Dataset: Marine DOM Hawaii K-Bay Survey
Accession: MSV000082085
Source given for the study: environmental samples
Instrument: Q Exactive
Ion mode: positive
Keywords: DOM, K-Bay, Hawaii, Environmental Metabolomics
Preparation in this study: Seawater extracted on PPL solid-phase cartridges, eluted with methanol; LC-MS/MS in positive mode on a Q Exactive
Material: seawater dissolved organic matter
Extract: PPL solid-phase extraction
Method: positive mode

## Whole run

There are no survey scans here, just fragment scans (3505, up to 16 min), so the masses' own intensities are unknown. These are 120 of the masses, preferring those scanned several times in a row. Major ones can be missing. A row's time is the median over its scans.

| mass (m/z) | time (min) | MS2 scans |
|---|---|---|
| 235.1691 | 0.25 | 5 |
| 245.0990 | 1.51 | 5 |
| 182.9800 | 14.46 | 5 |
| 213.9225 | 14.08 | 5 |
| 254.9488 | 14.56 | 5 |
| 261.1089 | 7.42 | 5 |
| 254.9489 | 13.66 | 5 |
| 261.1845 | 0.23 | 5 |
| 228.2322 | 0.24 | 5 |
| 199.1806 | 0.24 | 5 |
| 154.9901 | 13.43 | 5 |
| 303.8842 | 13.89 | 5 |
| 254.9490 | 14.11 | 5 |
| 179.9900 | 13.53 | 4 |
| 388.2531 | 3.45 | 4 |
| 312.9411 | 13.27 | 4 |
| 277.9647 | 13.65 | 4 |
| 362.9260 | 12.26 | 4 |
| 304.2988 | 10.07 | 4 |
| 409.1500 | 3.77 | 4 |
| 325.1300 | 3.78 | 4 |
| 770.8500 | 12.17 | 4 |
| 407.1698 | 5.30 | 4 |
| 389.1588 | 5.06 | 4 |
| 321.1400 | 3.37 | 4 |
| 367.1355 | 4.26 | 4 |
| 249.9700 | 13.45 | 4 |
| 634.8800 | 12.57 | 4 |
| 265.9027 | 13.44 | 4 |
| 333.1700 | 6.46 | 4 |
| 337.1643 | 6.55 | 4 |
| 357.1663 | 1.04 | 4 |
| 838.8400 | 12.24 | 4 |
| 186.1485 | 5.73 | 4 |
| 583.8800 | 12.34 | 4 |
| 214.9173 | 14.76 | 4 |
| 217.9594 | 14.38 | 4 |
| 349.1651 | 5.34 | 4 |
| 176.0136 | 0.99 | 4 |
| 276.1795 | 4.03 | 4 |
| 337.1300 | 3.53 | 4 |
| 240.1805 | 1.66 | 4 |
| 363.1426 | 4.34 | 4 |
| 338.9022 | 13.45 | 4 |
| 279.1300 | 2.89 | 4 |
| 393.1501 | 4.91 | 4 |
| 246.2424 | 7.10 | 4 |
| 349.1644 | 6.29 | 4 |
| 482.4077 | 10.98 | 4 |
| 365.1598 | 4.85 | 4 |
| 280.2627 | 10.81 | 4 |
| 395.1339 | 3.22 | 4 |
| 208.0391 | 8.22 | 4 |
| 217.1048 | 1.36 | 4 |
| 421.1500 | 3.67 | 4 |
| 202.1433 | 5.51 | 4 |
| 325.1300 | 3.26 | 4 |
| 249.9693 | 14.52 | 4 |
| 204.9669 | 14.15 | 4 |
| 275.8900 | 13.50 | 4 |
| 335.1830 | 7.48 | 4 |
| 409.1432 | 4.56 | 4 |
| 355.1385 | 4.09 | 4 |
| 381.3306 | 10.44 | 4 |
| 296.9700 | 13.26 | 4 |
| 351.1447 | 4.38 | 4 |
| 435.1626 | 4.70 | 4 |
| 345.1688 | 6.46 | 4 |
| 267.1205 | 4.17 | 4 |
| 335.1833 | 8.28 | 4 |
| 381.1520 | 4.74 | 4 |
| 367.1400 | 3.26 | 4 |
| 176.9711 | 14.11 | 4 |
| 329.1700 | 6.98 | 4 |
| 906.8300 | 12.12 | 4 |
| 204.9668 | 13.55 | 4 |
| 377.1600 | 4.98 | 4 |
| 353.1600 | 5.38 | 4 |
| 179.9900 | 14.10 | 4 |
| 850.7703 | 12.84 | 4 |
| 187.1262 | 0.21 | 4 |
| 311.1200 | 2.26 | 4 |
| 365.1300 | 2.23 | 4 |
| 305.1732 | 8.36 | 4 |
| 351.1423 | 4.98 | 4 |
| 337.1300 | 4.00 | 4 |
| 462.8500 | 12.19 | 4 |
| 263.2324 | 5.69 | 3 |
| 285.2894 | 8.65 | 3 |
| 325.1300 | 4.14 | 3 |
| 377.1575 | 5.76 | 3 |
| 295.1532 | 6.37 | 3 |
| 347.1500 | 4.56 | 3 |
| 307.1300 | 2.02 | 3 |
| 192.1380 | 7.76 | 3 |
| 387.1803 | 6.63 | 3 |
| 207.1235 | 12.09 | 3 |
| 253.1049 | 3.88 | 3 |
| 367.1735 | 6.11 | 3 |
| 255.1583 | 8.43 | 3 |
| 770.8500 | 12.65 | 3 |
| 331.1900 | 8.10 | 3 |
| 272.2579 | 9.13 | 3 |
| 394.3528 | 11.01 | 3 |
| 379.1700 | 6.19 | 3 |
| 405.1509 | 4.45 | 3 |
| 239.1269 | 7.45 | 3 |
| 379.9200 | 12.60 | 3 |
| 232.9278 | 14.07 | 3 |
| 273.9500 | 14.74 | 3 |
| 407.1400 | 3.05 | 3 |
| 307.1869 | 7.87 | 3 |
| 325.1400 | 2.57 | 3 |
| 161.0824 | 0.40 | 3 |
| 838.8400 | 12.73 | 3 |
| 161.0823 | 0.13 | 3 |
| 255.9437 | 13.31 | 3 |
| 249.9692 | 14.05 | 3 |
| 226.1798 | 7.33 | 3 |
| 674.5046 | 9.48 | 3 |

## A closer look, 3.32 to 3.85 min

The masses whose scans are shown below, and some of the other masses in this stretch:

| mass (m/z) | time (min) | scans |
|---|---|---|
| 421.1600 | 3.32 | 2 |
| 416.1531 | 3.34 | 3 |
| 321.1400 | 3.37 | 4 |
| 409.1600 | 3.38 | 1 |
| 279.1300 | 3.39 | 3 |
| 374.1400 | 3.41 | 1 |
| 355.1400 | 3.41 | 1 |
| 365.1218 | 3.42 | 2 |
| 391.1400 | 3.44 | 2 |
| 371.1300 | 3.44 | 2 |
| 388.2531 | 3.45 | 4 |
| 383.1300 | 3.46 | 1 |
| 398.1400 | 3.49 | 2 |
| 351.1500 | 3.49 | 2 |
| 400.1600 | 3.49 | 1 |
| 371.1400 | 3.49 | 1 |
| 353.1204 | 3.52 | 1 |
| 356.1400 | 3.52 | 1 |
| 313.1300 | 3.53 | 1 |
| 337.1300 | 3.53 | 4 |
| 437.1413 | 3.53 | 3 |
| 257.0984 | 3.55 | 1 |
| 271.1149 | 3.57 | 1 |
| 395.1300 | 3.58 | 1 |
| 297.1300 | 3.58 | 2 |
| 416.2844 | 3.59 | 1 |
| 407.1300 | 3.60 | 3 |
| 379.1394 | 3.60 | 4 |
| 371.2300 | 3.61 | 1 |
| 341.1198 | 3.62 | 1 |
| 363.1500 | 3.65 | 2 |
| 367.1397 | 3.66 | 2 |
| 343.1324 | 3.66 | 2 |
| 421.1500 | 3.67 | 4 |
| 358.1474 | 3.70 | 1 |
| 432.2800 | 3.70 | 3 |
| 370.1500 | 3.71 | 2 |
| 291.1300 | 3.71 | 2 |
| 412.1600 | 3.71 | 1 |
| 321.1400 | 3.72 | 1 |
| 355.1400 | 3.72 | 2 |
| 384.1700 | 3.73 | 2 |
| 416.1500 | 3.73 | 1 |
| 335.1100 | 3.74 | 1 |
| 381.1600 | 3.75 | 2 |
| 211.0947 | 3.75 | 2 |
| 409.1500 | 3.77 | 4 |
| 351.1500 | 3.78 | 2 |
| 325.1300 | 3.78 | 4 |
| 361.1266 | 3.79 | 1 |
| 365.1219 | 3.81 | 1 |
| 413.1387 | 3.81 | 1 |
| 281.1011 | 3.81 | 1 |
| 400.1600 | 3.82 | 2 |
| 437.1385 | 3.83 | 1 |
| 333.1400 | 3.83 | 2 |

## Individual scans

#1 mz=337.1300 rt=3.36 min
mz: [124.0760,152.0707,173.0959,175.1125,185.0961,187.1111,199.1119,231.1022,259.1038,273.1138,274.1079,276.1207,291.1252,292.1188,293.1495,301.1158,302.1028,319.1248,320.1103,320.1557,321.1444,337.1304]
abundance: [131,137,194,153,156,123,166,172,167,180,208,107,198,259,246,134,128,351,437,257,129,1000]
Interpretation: Likely calcium adduct ion: CaC14H23N3O4+. A better scan would help confirm this. Confidence 0.59.

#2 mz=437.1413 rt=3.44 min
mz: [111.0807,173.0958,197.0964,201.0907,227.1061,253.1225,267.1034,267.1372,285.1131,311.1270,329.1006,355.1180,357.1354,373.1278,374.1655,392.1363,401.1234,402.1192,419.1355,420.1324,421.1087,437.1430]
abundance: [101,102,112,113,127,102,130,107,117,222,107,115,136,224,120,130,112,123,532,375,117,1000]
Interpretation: Tentative composition C21H25O10+. A better scan would help confirm this. Confidence 0.73.
Peak formulas, by exact mass:
- 111.0807 C7H11O+
- 173.0958 C12H13O+
- 197.0964 C14H13O+
- 201.0907 C13H13O2+
- 227.1061 C15H15O2+
- 253.1225 C17H17O2+
- 267.1034 C17H15O3+
- 267.1372 C18H19O2+
- 285.1131 C17H17O4+
- 311.1270 C19H19O4+
- 329.1006 C18H17O6+
- 355.1180 C20H19O6+
- 357.1354 C20H21O6+ (loss of CH4O4)
- 373.1278 C20H21O7+ (loss of CH2O2 + H2O)
- 401.1234 C21H21O8+ (loss of 2 H2O)
- 419.1355 C21H23O9+ (loss of H2O)
- 437.1430 precursor

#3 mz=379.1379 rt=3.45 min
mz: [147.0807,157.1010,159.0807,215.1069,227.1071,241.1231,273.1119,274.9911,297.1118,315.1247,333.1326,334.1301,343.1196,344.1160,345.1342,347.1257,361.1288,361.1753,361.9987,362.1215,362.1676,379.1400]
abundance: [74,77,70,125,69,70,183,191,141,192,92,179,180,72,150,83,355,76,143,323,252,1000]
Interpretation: Likely formula C19H22O8 ([M+H]+, ion C19H23O8+). A better scan would help confirm this. Confidence 0.73.
Peak formulas, by exact mass:
- 147.0807 C10H11O+
- 157.1010 C12H13+
- 159.0807 C11H11O+
- 215.1069 C14H15O2+
- 227.1071 C15H15O2+
- 241.1231 C16H17O2+
- 273.1119 C16H17O4+
- 297.1118 C18H17O4+
- 315.1247 C18H19O5+ (loss of CH2O2 + H2O)
- 333.1326 C18H21O6+ (loss of CH2O2)
- 343.1196 C19H19O6+ (loss of 2 H2O)
- 361.1288 C19H21O7+ (loss of H2O)
- 379.1400 precursor

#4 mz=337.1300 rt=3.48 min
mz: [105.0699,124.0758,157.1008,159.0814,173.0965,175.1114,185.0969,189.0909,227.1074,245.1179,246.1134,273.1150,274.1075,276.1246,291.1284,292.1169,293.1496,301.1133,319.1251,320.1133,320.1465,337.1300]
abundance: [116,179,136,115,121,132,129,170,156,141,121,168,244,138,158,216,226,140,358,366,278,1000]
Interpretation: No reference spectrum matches. No formula scored well. Neutral losses: CH2O2 + H2O to 273.1150. By mass alone: 157.1008 C12H13+, 105.0699 C8H9+.

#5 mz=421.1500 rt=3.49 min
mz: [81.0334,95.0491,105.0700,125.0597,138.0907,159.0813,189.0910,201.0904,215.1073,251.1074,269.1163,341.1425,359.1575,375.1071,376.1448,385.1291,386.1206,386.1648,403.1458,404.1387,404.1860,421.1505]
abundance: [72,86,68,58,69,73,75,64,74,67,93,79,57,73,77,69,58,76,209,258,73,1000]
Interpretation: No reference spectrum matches. No formula scored well. Neutral losses: 2 H2O to 385.1291, C2H6O to 375.1071. By mass alone: 105.0700 C8H9+.

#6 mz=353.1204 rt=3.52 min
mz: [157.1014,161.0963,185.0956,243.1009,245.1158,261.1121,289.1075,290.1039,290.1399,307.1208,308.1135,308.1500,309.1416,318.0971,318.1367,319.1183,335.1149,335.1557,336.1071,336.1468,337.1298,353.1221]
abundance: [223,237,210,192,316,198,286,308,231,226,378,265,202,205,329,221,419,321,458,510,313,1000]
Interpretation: Tentative composition C17H21O8+. A better scan would help confirm this.

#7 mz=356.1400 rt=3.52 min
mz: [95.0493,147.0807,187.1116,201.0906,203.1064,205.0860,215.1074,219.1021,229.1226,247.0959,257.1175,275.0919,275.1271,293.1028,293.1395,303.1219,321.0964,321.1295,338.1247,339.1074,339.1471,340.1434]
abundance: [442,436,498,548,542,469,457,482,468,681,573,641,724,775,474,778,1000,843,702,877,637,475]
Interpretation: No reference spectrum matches. No formula scored well.

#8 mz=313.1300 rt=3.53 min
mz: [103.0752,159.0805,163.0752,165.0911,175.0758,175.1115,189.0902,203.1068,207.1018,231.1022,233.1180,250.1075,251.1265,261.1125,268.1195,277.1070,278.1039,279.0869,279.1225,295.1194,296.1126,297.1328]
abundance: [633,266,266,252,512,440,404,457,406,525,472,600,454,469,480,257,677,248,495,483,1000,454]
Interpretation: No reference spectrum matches. No formula scored well. Neutral losses: H2O to 295.1194.

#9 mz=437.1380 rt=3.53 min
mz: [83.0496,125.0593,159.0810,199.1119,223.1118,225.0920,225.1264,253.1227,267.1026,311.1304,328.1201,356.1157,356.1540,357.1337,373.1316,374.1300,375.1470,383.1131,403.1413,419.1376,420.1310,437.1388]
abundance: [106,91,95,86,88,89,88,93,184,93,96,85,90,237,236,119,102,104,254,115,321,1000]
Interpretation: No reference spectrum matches. No formula scored well.

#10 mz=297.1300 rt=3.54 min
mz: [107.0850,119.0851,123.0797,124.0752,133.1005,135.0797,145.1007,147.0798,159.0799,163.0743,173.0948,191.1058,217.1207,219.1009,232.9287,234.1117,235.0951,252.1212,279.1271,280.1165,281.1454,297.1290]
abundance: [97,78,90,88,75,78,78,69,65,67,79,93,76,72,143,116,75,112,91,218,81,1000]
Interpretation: Likely calcium adduct ion: CaC13H25N2OS+. Confidence 0.55.

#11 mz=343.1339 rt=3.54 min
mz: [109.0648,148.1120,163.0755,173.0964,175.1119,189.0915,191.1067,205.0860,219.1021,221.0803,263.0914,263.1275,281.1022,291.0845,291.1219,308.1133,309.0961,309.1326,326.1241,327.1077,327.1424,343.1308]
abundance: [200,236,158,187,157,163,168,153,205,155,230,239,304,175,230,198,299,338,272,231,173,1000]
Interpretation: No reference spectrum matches. No formula scored well. By mass alone: 148.1120 C10H14N+.

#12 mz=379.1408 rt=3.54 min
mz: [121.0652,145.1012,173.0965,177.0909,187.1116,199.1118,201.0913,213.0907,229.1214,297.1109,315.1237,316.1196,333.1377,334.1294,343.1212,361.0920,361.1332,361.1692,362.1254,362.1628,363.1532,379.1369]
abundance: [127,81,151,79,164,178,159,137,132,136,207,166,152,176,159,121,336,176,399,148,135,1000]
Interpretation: Tentative composition C19H23O8+. A better scan would help confirm this. Confidence 0.72.
Peak formulas, by exact mass:
- 121.0652 C8H9O+
- 145.1012 C11H13+
- 173.0965 C12H13O+
- 177.0909 C11H13O2+
- 187.1116 C13H15O+
- 199.1118 C14H15O+
- 201.0913 C13H13O2+
- 213.0907 C14H13O2+
- 229.1214 C15H17O2+
- 297.1109 C18H17O4+
- 315.1237 C18H19O5+ (loss of CH2O2 + H2O)
- 379.1369 precursor

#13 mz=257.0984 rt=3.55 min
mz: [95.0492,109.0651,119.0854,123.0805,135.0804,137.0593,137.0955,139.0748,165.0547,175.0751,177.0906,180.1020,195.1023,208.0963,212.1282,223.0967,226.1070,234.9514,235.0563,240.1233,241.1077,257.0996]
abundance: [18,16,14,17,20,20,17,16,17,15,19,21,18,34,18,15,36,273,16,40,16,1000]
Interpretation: Tentative composition C10H18NaO6+. Another ion of the same compound would help confirm this.

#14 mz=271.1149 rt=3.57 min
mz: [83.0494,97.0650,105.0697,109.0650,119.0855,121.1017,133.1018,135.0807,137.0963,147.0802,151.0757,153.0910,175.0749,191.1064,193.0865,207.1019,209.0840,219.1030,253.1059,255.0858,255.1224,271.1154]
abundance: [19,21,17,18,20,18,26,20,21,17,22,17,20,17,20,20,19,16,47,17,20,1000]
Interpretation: Tentative composition C11H20NaO6+. The call may need more than this one scan. Confidence 0.61.
Peak formulas, by exact mass:
- 83.0494 C5H7O+
- 97.0650 C6H9O+
- 105.0697 C8H9+
- 109.0650 C7H9O+
- 119.0855 C9H11+
- 121.1017 C9H13+
- 133.1018 C10H13+
- 135.0807 C9H11O+
- 137.0963 C9H13O+
- 147.0802 C10H11O+
- 151.0757 C9H11O2+
- 153.0910 C9H13O2+
- 175.0749 C11H11O2+
- 193.0865 C11H13O3+
- 253.1059 C11H18NaO5+ (loss of H2O)
- 255.0858 C10H16NaO6+ (loss of CH4)
- 271.1154 precursor

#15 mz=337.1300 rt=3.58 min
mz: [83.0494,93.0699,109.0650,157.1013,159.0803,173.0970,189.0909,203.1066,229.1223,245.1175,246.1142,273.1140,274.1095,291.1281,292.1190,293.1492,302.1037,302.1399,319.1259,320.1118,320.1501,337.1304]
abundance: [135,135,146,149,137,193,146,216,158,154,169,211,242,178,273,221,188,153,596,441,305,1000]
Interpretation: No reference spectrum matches. No formula scored well. Neutral losses: CH2O2 + H2O to 273.1140. By mass alone: 157.1013 C12H13+, 93.0699 C7H9+.

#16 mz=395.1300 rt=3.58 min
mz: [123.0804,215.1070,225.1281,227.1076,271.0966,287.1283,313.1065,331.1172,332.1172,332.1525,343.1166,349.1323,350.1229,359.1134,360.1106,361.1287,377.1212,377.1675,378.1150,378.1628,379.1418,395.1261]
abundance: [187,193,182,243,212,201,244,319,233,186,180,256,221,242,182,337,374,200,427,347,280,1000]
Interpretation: Reads as metal adduct ion. Confidence 0.71.

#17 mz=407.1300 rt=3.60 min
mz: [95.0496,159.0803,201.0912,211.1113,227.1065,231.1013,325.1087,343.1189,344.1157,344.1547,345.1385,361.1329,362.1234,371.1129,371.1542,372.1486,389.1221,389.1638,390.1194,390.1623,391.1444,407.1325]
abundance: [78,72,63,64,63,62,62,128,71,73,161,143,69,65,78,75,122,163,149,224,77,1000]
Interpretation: Tentative composition C18H24NaO9+. A better scan would help confirm this.

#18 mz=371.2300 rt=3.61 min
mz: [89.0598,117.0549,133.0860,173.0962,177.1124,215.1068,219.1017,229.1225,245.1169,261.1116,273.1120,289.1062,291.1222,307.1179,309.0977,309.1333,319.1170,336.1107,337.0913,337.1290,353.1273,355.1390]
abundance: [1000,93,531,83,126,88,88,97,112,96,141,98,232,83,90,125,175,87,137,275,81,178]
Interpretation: [M+H]+ of C16H34O9; a weak lead is Octaethylene glycol, OCCOCCOCCOCCOCCOCCOCCOCCO or something close to it. A better scan would help confirm this. Confidence 0.50.
Candidates for C16H34O9 [M+H]+, with the chance of each:
- Octaethylene glycol, OCCOCCOCCOCCOCCOCCOCCOCCO (0.41)
- other (0.59)
Peak formulas, by exact mass:
- 89.0598 C4H9O2+
- 117.0549 C5H9O3+
- 133.0860 C6H13O3+
- 173.0962 C12H13O+
- 177.1124 C8H17O4+

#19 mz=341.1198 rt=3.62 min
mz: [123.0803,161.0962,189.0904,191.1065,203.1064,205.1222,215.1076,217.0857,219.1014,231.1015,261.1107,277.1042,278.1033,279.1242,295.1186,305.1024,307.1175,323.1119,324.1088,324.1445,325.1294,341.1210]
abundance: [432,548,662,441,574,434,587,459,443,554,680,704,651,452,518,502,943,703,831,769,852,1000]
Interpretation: Likely calcium adduct ion: CaC14H25N2O3S+. Confidence 0.54.

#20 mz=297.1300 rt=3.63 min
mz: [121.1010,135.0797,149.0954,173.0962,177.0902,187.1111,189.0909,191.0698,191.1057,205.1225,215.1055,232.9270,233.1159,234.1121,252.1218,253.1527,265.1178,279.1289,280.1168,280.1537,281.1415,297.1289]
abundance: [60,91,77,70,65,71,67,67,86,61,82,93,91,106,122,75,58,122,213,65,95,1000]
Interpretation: Likely calcium adduct ion: CaC13H25N2OS+. Confidence 0.55.

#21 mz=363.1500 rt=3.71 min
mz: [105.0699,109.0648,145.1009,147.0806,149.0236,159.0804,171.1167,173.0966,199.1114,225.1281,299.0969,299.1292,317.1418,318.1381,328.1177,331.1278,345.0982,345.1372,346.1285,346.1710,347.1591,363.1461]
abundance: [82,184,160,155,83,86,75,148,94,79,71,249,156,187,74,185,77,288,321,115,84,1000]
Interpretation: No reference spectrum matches. No formula scored well. By mass alone: 171.1167 C13H15+, 145.1009 C11H13+, 105.0699 C8H9+.

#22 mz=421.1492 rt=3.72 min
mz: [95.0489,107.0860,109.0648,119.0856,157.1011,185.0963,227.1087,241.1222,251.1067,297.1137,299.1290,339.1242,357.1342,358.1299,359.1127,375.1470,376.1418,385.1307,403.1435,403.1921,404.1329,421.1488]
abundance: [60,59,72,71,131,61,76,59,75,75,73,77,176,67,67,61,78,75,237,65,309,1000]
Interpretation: Tentative composition C21H25O9+. Confidence 0.80.
Peak formulas, by exact mass:
- 95.0489 C6H7O+
- 107.0860 C8H11+
- 109.0648 C7H9O+
- 119.0856 C9H11+
- 157.1011 C12H13+
- 185.0963 C13H13O+
- 241.1222 C16H17O2+
- 251.1067 C17H15O2+
- 297.1137 C18H17O4+
- 299.1290 C18H19O4+
- 339.1242 C20H19O5+
- 357.1342 C20H21O6+ (loss of CH2O2 + H2O)
- 359.1127 C19H19O7+ (loss of C2H6O2)
- 385.1307 C21H21O7+ (loss of 2 H2O)
- 421.1488 precursor

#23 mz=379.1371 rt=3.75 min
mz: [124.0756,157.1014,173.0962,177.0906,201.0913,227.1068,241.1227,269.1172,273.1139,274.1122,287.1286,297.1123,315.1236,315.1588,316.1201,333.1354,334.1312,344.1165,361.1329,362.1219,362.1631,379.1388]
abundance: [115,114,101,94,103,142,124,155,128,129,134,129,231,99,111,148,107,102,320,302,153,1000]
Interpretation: Likely formula C19H22O8 ([M+H]+, ion C19H23O8+). A better scan would help confirm this. Confidence 0.72.
Peak formulas, by exact mass:
- 157.1014 C12H13+
- 173.0962 C12H13O+
- 177.0906 C11H13O2+
- 201.0913 C13H13O2+
- 227.1068 C15H15O2+
- 241.1227 C16H17O2+
- 269.1172 C17H17O3+
- 273.1139 C16H17O4+
- 287.1286 C17H19O4+ (loss of C2H4O4)
- 297.1123 C18H17O4+
- 315.1236 C18H19O5+ (loss of CH2O2 + H2O)
- 333.1354 C18H21O6+ (loss of CH2O2)
- 379.1388 precursor

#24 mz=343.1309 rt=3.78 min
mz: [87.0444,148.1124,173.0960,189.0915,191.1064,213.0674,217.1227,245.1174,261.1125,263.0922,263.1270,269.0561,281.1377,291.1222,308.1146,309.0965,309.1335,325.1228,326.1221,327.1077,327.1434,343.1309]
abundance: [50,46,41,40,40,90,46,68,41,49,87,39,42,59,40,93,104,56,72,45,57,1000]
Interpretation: Likely calcium adduct ion: CaC14H25NO6+. Confidence 0.63.

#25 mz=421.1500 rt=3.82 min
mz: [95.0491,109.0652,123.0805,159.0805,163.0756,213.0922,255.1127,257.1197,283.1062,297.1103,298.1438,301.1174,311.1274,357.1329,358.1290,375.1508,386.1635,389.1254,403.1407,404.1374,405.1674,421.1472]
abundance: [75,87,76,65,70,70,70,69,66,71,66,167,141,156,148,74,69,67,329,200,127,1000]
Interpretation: Tentative composition C21H25O9+. Confidence 0.58.
Peak formulas, by exact mass:
- 95.0491 C6H7O+
- 109.0652 C7H9O+
- 123.0805 C8H11O+
- 159.0805 C11H11O+
- 163.0756 C10H11O2+
- 213.0922 C14H13O2+
- 297.1103 C18H17O4+
- 311.1274 C19H19O4+
- 357.1329 C20H21O6+ (loss of CH2O2 + H2O)
- 389.1254 C20H21O8+ (loss of CH4O)
- 403.1407 C21H23O8+ (loss of H2O)
- 421.1472 precursor

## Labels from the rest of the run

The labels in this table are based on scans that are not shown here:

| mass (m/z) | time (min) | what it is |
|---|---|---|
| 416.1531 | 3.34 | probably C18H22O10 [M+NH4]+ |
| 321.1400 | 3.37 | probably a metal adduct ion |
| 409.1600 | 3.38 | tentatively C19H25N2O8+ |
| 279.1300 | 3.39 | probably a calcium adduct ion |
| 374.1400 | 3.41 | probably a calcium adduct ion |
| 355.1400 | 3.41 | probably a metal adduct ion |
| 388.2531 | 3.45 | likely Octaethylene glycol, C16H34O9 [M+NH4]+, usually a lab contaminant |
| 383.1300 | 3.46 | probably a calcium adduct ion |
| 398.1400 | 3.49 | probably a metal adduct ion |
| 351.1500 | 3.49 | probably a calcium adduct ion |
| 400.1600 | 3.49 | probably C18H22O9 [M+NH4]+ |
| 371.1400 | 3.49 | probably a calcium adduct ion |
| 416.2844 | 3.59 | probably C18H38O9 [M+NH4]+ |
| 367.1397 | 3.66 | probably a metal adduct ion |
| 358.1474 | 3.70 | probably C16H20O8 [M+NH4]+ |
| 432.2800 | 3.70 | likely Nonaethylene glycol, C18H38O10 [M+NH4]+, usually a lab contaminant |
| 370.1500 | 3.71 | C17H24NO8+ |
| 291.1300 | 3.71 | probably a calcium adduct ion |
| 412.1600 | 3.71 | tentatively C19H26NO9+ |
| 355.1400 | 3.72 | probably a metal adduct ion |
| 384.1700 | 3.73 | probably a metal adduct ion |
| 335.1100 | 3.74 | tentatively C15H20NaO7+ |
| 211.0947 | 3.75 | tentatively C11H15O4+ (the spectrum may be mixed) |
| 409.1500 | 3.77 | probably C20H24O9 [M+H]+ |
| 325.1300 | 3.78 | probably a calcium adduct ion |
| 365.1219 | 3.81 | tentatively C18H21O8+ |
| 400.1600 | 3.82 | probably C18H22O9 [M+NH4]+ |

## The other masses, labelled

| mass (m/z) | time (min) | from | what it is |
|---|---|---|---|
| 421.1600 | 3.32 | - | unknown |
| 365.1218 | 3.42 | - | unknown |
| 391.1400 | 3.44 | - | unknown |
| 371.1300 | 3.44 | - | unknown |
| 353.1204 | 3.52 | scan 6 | tentatively C17H21O8+ |
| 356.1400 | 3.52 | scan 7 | unknown |
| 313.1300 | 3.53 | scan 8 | unknown |
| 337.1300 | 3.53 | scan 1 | probably a calcium adduct ion |
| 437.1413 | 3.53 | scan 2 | tentatively C21H25O10+ |
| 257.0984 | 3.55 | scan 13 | tentatively C10H18NaO6+ |
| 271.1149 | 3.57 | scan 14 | tentatively C11H20NaO6+ |
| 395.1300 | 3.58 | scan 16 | probably a metal adduct ion |
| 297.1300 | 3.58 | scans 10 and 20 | probably a calcium adduct ion |
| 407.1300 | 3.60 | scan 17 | tentatively C18H24NaO9+ |
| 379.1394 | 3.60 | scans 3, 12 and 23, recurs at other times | probably C19H22O8 [M+H]+ (perhaps background, or a peak's tail) |
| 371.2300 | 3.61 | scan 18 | tentatively Octaethylene glycol or an isomer, C16H34O9 [M+H]+, usually a lab contaminant |
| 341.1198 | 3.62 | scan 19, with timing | probably [M+H]+ of the molecule that gives 358.1474 (C16H20O8) |
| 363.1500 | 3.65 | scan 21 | unknown |
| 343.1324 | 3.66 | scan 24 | probably a calcium adduct ion |
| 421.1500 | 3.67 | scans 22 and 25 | tentatively C21H25O9+ |
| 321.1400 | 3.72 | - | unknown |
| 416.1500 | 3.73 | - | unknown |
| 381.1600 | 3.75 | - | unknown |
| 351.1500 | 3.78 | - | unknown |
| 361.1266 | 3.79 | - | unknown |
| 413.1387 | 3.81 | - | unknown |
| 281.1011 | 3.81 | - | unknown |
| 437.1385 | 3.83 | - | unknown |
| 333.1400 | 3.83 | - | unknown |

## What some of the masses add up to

- At 3.70 min, 2 masses probably come from one molecule, C16H20O8: 358.1474 [M+NH4]+ and 341.1198 [M+H]+.